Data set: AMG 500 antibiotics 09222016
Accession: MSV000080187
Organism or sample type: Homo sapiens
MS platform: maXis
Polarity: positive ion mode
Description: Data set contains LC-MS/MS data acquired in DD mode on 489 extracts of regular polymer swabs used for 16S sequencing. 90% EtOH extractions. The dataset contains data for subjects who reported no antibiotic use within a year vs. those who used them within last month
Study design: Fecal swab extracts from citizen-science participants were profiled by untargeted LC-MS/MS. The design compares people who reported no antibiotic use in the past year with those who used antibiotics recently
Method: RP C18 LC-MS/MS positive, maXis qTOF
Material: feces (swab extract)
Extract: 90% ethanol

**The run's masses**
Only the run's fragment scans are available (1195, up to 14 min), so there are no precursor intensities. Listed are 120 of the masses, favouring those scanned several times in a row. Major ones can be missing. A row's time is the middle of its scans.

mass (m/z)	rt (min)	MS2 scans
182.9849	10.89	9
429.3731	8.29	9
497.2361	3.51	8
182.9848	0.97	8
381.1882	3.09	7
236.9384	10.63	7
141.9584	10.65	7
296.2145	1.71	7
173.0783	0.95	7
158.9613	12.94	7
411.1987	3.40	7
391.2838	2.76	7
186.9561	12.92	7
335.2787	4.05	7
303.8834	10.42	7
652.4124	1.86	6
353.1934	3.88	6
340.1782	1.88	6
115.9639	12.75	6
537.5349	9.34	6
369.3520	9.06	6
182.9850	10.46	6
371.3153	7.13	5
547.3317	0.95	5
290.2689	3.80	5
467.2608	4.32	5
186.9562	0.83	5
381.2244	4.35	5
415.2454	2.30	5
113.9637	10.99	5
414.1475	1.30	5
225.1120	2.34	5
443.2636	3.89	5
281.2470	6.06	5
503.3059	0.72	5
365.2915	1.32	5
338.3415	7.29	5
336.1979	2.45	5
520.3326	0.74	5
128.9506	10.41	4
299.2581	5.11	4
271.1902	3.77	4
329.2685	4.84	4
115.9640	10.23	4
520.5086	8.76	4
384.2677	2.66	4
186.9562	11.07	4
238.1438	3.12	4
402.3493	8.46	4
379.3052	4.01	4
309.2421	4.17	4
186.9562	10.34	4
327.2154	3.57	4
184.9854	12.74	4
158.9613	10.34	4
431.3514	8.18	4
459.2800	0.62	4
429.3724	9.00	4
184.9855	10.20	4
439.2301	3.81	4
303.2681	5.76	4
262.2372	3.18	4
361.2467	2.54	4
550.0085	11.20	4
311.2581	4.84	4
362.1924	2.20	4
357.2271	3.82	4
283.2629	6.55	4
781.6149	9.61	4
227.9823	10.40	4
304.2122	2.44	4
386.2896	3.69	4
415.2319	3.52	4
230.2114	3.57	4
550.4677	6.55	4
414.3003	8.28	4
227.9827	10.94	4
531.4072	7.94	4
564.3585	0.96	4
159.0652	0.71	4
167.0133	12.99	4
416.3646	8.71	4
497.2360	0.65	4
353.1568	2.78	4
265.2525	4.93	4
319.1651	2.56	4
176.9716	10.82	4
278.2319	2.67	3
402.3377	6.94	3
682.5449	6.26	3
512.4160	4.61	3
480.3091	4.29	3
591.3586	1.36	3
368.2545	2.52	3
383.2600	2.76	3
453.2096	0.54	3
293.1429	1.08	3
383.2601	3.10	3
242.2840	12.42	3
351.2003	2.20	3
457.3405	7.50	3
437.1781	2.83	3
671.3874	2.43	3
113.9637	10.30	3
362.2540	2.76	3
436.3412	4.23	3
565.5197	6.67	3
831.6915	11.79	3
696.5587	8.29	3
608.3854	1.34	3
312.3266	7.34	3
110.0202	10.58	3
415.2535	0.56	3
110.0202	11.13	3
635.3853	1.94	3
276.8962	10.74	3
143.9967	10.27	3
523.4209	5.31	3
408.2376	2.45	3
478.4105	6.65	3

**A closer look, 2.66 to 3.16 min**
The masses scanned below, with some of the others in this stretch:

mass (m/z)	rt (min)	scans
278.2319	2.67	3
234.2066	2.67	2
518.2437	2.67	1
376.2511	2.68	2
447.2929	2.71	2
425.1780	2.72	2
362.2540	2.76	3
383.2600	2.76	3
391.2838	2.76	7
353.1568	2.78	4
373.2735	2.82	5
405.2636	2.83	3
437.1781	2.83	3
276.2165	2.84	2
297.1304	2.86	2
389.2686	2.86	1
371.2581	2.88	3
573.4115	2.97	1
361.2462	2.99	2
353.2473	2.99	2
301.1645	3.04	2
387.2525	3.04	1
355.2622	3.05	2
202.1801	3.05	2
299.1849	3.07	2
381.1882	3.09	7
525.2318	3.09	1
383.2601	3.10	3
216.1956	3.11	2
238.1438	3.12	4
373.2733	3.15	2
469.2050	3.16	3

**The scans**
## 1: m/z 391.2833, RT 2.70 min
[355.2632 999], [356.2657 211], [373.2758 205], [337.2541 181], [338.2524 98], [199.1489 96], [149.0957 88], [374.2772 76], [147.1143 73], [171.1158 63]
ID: Ion formula C24H39O4+; adduct and structure open. A better scan would help confirm this. (p = 0.98).
Possible structures for C24H38O4 [M+H]+ (probability): 3a,7k-chenodeoxy-cholic-acid, CC(CCC(=O)O)C1CCC2C3C(=O)CC4CC(O)CCC4(C)C3CCC12C: 20%; CC(CCC(=O)O)C1CCC2C3CC(=O)C4CC(O)CCC4(C)C3CCC12C: 9%; 3beta-Hydroxy-11-oxo-5beta-cholan-24-oic Acid, CC(CCC(=O)O)C1CCC2C3CCC4CC(O)CCC4(C)C3C(=O)CC12C: 4%; 7alpha-hydroxy-3-oxo-5beta-cholan-24-oate, CC(CCC(=O)O)C1CCC2C3C(O)CC4CC(=O)CCC4(C)C3CCC12C: 3%; something else: 64%
Peak assignments: 149.0957 C10H13O+; 171.1158 C13H15+; 199.1489 C15H19+ (loss of C9H20O4); 355.2632 C24H35O2+ (loss of 2 H2O)

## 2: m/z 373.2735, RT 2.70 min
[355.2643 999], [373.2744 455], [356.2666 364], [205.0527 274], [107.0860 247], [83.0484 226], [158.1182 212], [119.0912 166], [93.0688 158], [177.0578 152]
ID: Ion formula C24H37O3+; adduct and structure open.

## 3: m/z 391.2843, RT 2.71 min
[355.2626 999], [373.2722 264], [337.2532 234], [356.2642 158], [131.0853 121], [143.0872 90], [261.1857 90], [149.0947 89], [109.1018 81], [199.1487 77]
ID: Ion formula C24H39O4+; adduct and structure open. (p = 1.00).
Peak assignments: 109.1018 C8H13+; 131.0853 C10H11+; 199.1487 C15H19+ (loss of C9H20O4); 261.1857 C17H25O2+ (loss of C7H14O2); 337.2532 C24H33O+ (loss of 3 H2O); 355.2626 C24H35O2+ (loss of 2 H2O); 373.2722 C24H37O3+ (loss of H2O)

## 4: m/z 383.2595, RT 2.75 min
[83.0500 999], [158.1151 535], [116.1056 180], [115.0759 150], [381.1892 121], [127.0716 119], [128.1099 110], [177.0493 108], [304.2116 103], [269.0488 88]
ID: By mass alone: 115.0759 C6H11O2+.

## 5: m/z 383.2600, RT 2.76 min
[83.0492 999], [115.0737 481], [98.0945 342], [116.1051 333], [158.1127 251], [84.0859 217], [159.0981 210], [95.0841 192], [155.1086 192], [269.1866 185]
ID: By mass alone: 83.0492 C5H7O+.

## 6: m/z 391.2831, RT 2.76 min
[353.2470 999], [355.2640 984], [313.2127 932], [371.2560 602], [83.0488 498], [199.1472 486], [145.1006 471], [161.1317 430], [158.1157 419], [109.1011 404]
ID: Best ion formula, uncertain: C24H39O4+.

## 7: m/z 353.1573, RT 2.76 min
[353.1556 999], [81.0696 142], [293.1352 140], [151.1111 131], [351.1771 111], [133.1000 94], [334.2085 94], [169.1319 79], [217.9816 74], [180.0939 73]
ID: Best ion formula, uncertain: C16H26NaO7+.

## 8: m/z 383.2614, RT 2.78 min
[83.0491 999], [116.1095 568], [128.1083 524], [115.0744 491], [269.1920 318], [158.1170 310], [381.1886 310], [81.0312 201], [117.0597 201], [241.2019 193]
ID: By mass alone: 83.0491 C5H7O+.

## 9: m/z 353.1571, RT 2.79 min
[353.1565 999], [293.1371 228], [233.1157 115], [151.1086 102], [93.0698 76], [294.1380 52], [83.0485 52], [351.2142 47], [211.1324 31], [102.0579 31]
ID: Ion formula C16H26NaO7+; adduct and structure open.

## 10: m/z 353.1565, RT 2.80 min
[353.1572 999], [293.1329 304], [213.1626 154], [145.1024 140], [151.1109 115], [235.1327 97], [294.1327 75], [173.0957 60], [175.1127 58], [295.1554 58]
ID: Best ion formula, uncertain: C16H26NaO7+.

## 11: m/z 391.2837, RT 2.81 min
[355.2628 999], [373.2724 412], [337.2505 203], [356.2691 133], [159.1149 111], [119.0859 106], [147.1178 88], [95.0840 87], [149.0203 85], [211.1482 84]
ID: Ion formula C24H39O4+; adduct and structure open. (p = 0.98). Class: Steroids and steroid derivatives. A better scan would help confirm this.
Peak assignments: 119.0859 C9H11+; 211.1482 C16H19+; 355.2628 C24H35O2+ (loss of 2 H2O); 373.2724 C24H37O3+ (loss of H2O)

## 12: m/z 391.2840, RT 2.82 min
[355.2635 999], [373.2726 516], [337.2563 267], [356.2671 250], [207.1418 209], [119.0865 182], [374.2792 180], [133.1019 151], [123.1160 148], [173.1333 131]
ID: Ion formula C24H39O4+; adduct and structure open. A better scan would help confirm this. (p = 0.98).
Peak assignments: 123.1160 C9H15+; 133.1019 C10H13+; 173.1333 C13H17+; 355.2635 C24H35O2+ (loss of 2 H2O); 373.2726 C24H37O3+ (loss of H2O)

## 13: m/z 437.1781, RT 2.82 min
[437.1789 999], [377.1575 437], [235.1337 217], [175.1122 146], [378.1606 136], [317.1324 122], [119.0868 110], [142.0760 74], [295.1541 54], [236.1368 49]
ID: Best ion formula, uncertain: C20H30NaO9+. A better scan would help confirm this. (p = 0.81).
Peak assignments: 175.1122 C12H15O+; 235.1337 C14H19O3+; 295.1541 C16H23O5+ (loss of C4H7NaO4); 377.1575 C18H26NaO7+ (loss of C2H4O2); 437.1789 C20H30NaO9+ precursor

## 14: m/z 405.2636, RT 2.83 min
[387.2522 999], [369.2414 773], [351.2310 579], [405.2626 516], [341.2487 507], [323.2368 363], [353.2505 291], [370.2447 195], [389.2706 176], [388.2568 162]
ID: C24H37O5+; most likely C24H36O5 as [M+H]+. No structure assigned. (p = 0.95).
Possible structures for C24H36O5 [M+H]+ (probability): 7beta-hydroxy-3,12-dioxo-5beta-cholan-24-oate, CC(CCC(=O)O)C1CCC2C3C(O)CC4CC(=O)CCC4(C)C3CC(=O)C12C: 19%; 3alpha-Hydroxy-1,7-dioxo-5beta-cholan-24-oic Acid, CC(CCC(=O)O)C1CCC2C3C(=O)CC4CC(O)CC(=O)C4(C)C3CCC12C: 5%; 6,7-diketolithocholic acid, CC(CCC(=O)O)C1CCC2C3C(=O)C(=O)C4CC(O)CCC4(C)C3CCC12C: 5%; 2beta,3beta-Dihydroxy-6-oxo-5alpha-chol-7-en-24-oic acid, CC(CCC(=O)O)C1CCC2C3=CC(=O)C4CC(O)C(O)CC4(C)C3CCC21C: 3%; something else: 68%
Peak assignments: 323.2368 C23H31O+; 351.2310 C24H31O2+ (loss of 3 H2O); 369.2414 C24H33O3+ (loss of 2 H2O); 387.2522 C24H35O4+ (loss of H2O); 405.2626 C24H37O5+ precursor

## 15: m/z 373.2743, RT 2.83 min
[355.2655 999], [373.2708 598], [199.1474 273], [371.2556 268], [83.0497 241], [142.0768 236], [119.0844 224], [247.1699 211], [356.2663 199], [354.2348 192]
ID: By mass alone: 83.0497 C5H7O+.

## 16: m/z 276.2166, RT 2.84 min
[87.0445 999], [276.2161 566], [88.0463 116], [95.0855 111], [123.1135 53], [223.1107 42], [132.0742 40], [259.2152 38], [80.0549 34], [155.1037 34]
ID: Ranked ion formulas (unconfirmed): C14H30NO4+, score 0.21. By mass alone: 87.0445 C4H7O2+.

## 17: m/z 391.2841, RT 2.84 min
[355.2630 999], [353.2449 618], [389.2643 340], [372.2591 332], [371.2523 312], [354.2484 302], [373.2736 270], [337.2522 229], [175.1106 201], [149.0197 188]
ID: C24H39O4+; most likely C24H38O4 as [M+H]+. No structure assigned.

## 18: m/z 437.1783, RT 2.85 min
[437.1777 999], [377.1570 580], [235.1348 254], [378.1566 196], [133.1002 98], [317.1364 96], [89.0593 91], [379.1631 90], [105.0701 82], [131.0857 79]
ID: Best ion formula, uncertain: C20H30NaO9+. (p = 0.80).
Peak assignments: 89.0593 C4H9O2+; 105.0701 C8H9+; 131.0857 C10H11+; 133.1002 C10H13+; 317.1364 C16H22NaO5+ (loss of C4H8O4); 377.1570 C18H26NaO7+ (loss of C2H4O2); 437.1777 C20H30NaO9+ precursor

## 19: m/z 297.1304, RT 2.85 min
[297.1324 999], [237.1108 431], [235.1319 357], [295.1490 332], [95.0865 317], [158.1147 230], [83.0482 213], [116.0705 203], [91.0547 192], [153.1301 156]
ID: Best ion formula, uncertain: C13H22NaO6+.

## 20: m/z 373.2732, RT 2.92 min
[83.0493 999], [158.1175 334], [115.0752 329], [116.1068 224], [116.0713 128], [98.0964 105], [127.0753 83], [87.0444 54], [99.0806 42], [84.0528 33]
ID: Elutes with scan 17, and together they fit one molecule, C24H38O4, as [M+H]+ there and [M+H-H2O]+ here. The ion is then C24H37O3+.
Peak assignments: 83.0493 C5H7O+; 87.0444 C4H7O2+; 99.0806 C6H11O+; 115.0752 C6H11O2+; 127.0753 C7H11O2+

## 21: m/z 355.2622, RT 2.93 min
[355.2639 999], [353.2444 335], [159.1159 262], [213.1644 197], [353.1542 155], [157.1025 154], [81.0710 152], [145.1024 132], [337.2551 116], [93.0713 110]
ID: Ion formula C24H35O2+; adduct and structure open.

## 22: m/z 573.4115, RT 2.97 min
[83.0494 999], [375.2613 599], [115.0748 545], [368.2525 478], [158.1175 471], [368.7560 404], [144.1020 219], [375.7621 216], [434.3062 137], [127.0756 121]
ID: Best ion formula, uncertain: C30H57N2O8+. (p = 0.55).
Peak assignments: 83.0494 C5H7O+; 115.0748 C6H11O2+; 127.0756 C7H11O2+; 144.1020 C7H14NO2+; 158.1175 C8H16NO2+

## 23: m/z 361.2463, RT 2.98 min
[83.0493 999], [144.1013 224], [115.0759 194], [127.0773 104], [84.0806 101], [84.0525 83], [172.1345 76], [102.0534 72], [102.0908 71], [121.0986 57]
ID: By mass alone: 115.0759 C6H11O2+, 84.0806 C5H10N+, 83.0493 C5H7O+.

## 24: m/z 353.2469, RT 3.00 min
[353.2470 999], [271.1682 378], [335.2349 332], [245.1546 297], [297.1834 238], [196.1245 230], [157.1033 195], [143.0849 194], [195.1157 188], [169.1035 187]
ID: Best ion formula, uncertain: C24H33O2+.

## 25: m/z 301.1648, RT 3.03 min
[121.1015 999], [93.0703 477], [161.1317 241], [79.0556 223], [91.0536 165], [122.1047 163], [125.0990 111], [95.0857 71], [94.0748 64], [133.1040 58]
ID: C15H25O6+; most likely C15H24O6 as [M+H]+. No structure assigned. (p = 0.86).
Peak assignments: 91.0536 C7H7+; 93.0703 C7H9+; 95.0857 C7H11+; 121.1015 C9H13+ (loss of C6H12O6); 161.1317 C12H17+ (loss of C3H8O6)

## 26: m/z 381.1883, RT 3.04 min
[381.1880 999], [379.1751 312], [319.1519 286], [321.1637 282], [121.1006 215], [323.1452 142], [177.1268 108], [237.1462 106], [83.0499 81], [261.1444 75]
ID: C18H30NaO7+; most likely C18H30O7 as [M+Na]+. No structure assigned. (p = 0.96).
Possible structures for C18H30O7 [M+Na]+ (probability): 2-[6-(2,4-diacetyloxybutyl)-3-methyloxan-2-yl]ethyl acetate, CC(=O)OCCC(CC1CCC(C)C(CCOC(C)=O)O1)OC(C)=O: 16%; something else: 84%
Peak assignments: 83.0499 C5H7O+; 121.1006 C9H13+; 177.1268 C12H17O+; 237.1462 C12H22NaO3+ (loss of C6H8O4); 319.1519 C16H24NaO5+ (loss of C2H6O2); 323.1452 C15H24NaO6+ (loss of C3H6O); 381.1880 C18H30NaO7+ precursor

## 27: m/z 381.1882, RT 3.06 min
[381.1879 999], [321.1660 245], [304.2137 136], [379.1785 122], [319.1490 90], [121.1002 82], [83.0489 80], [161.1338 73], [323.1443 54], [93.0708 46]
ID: Best ion formula, uncertain: C18H30NaO7+. A better scan would help confirm this.

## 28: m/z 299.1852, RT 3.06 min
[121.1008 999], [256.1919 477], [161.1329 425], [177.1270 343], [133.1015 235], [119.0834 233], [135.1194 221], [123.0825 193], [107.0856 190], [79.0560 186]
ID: Ion formula C16H27O5+; adduct and structure open.

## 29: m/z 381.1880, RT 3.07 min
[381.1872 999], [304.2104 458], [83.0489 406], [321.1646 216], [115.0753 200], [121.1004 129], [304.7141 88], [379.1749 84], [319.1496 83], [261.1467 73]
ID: Ion formula C18H30NaO7+; adduct and structure open. A better scan would help confirm this.

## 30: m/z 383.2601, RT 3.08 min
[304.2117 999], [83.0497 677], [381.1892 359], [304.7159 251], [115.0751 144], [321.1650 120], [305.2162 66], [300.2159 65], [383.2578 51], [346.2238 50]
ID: By mass alone: 115.0751 C6H11O2+, 83.0497 C5H7O+.

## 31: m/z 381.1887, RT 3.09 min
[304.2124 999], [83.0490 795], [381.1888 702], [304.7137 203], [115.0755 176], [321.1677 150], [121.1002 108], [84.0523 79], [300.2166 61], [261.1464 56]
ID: C18H30NaO7+; most likely C18H30O7 as [M+Na]+. No structure assigned. A better scan would help confirm this. (p = 0.92).
Possible structures for C18H30O7 [M+Na]+ (probability): 2-[6-(2,4-diacetyloxybutyl)-3-methyloxan-2-yl]ethyl acetate, CC(=O)OCCC(CC1CCC(C)C(CCOC(C)=O)O1)OC(C)=O: 14%; something else: 86%
Peak assignments: 83.0490 C5H7O+; 115.0755 C6H11O2+; 121.1002 C9H13+; 261.1464 C14H22NaO3+ (loss of C4H8O4); 321.1677 C16H26NaO5+ (loss of C2H4O2); 381.1888 C18H30NaO7+ precursor

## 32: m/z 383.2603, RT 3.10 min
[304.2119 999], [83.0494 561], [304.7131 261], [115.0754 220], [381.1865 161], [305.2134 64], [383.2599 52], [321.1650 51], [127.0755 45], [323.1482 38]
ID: By mass alone: 115.0754 C6H11O2+, 83.0494 C5H7O+.

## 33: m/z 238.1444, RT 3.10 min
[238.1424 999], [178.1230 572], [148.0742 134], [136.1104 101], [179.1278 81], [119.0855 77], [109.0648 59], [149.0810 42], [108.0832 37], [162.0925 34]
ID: C13H20NO3+; most likely C13H19NO3 as [M+H]+. No structure assigned. A better scan would help confirm this. (p = 0.71).
Peak assignments: 109.0648 C7H9O+ (loss of C6H11NO2); 119.0855 C9H11+ (loss of C4H9NO3); 178.1230 C11H16NO+ (loss of C2H4O2); 238.1424 C13H20NO3+ precursor

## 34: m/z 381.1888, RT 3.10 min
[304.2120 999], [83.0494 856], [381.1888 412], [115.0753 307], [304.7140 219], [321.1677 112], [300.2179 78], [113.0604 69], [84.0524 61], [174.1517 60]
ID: C18H30NaO7+; most likely C18H30O7 as [M+Na]+. No structure assigned. A better scan would help confirm this. (p = 0.92).
Possible structures for C18H30O7 [M+Na]+ (probability): 2-[6-(2,4-diacetyloxybutyl)-3-methyloxan-2-yl]ethyl acetate, CC(=O)OCCC(CC1CCC(C)C(CCOC(C)=O)O1)OC(C)=O: 14%; something else: 86%
Peak assignments: 83.0494 C5H7O+; 113.0604 C6H9O2+; 115.0753 C6H11O2+; 321.1677 C16H26NaO5+ (loss of C2H4O2); 381.1888 C18H30NaO7+ precursor

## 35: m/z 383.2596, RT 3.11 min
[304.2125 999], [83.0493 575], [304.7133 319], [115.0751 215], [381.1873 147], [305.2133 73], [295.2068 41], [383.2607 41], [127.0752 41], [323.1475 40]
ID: By mass alone: 115.0751 C6H11O2+, 83.0493 C5H7O+.

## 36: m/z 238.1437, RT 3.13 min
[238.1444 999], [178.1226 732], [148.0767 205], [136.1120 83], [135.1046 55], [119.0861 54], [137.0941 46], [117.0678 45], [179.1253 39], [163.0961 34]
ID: C13H20NO3+; most likely C13H19NO3 as [M+H]+. No structure assigned. A better scan would help confirm this. (p = 0.82).
Peak assignments: 119.0861 C9H11+ (loss of C4H9NO3); 136.1120 C9H14N+ (loss of C4H6O3); 178.1226 C11H16NO+ (loss of C2H4O2); 238.1444 C13H20NO3+ precursor

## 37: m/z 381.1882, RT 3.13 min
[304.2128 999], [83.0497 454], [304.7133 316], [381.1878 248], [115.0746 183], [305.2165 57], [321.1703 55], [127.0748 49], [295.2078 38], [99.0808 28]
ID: Ion formula C18H30NaO7+; adduct and structure open. A better scan would help confirm this. Much of the strong signal is not assigned to this ion.

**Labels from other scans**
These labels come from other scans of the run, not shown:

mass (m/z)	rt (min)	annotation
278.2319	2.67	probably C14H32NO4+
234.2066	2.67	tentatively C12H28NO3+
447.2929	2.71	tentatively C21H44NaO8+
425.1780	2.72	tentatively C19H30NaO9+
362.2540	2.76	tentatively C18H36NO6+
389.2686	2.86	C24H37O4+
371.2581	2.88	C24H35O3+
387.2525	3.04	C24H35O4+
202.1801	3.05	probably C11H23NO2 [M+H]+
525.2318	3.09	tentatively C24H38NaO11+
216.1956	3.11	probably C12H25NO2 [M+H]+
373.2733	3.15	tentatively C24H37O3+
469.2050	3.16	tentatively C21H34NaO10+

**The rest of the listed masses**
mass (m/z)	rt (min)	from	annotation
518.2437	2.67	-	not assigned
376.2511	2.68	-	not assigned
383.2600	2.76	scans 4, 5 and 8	not assigned
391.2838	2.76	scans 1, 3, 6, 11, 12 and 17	probably C24H38O4 [M+H]+
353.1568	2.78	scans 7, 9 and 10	tentatively C16H26NaO7+
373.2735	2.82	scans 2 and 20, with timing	probably [M+H-H2O]+ of the molecule that gives 391.2838 (C24H38O4)
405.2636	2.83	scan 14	probably C24H36O5 [M+H]+
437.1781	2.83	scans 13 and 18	tentatively C20H30NaO9+
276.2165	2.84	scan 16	not assigned
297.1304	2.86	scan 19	tentatively C13H22NaO6+
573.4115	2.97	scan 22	tentatively C30H57N2O8+
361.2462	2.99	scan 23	not assigned
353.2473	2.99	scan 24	tentatively C24H33O2+
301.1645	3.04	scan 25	probably C15H24O6 [M+H]+
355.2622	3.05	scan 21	probably C24H35O2+
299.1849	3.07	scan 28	probably C16H27O5+
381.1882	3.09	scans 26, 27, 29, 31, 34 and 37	probably C18H30O7 [M+Na]+
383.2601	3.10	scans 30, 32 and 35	not assigned
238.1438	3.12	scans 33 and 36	probably C13H19NO3 [M+H]+

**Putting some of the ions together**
- At 2.76 min, 2 masses probably come from one molecule, C24H38O4: 391.2838 [M+H]+ and 373.2735 [M+H-H2O]+.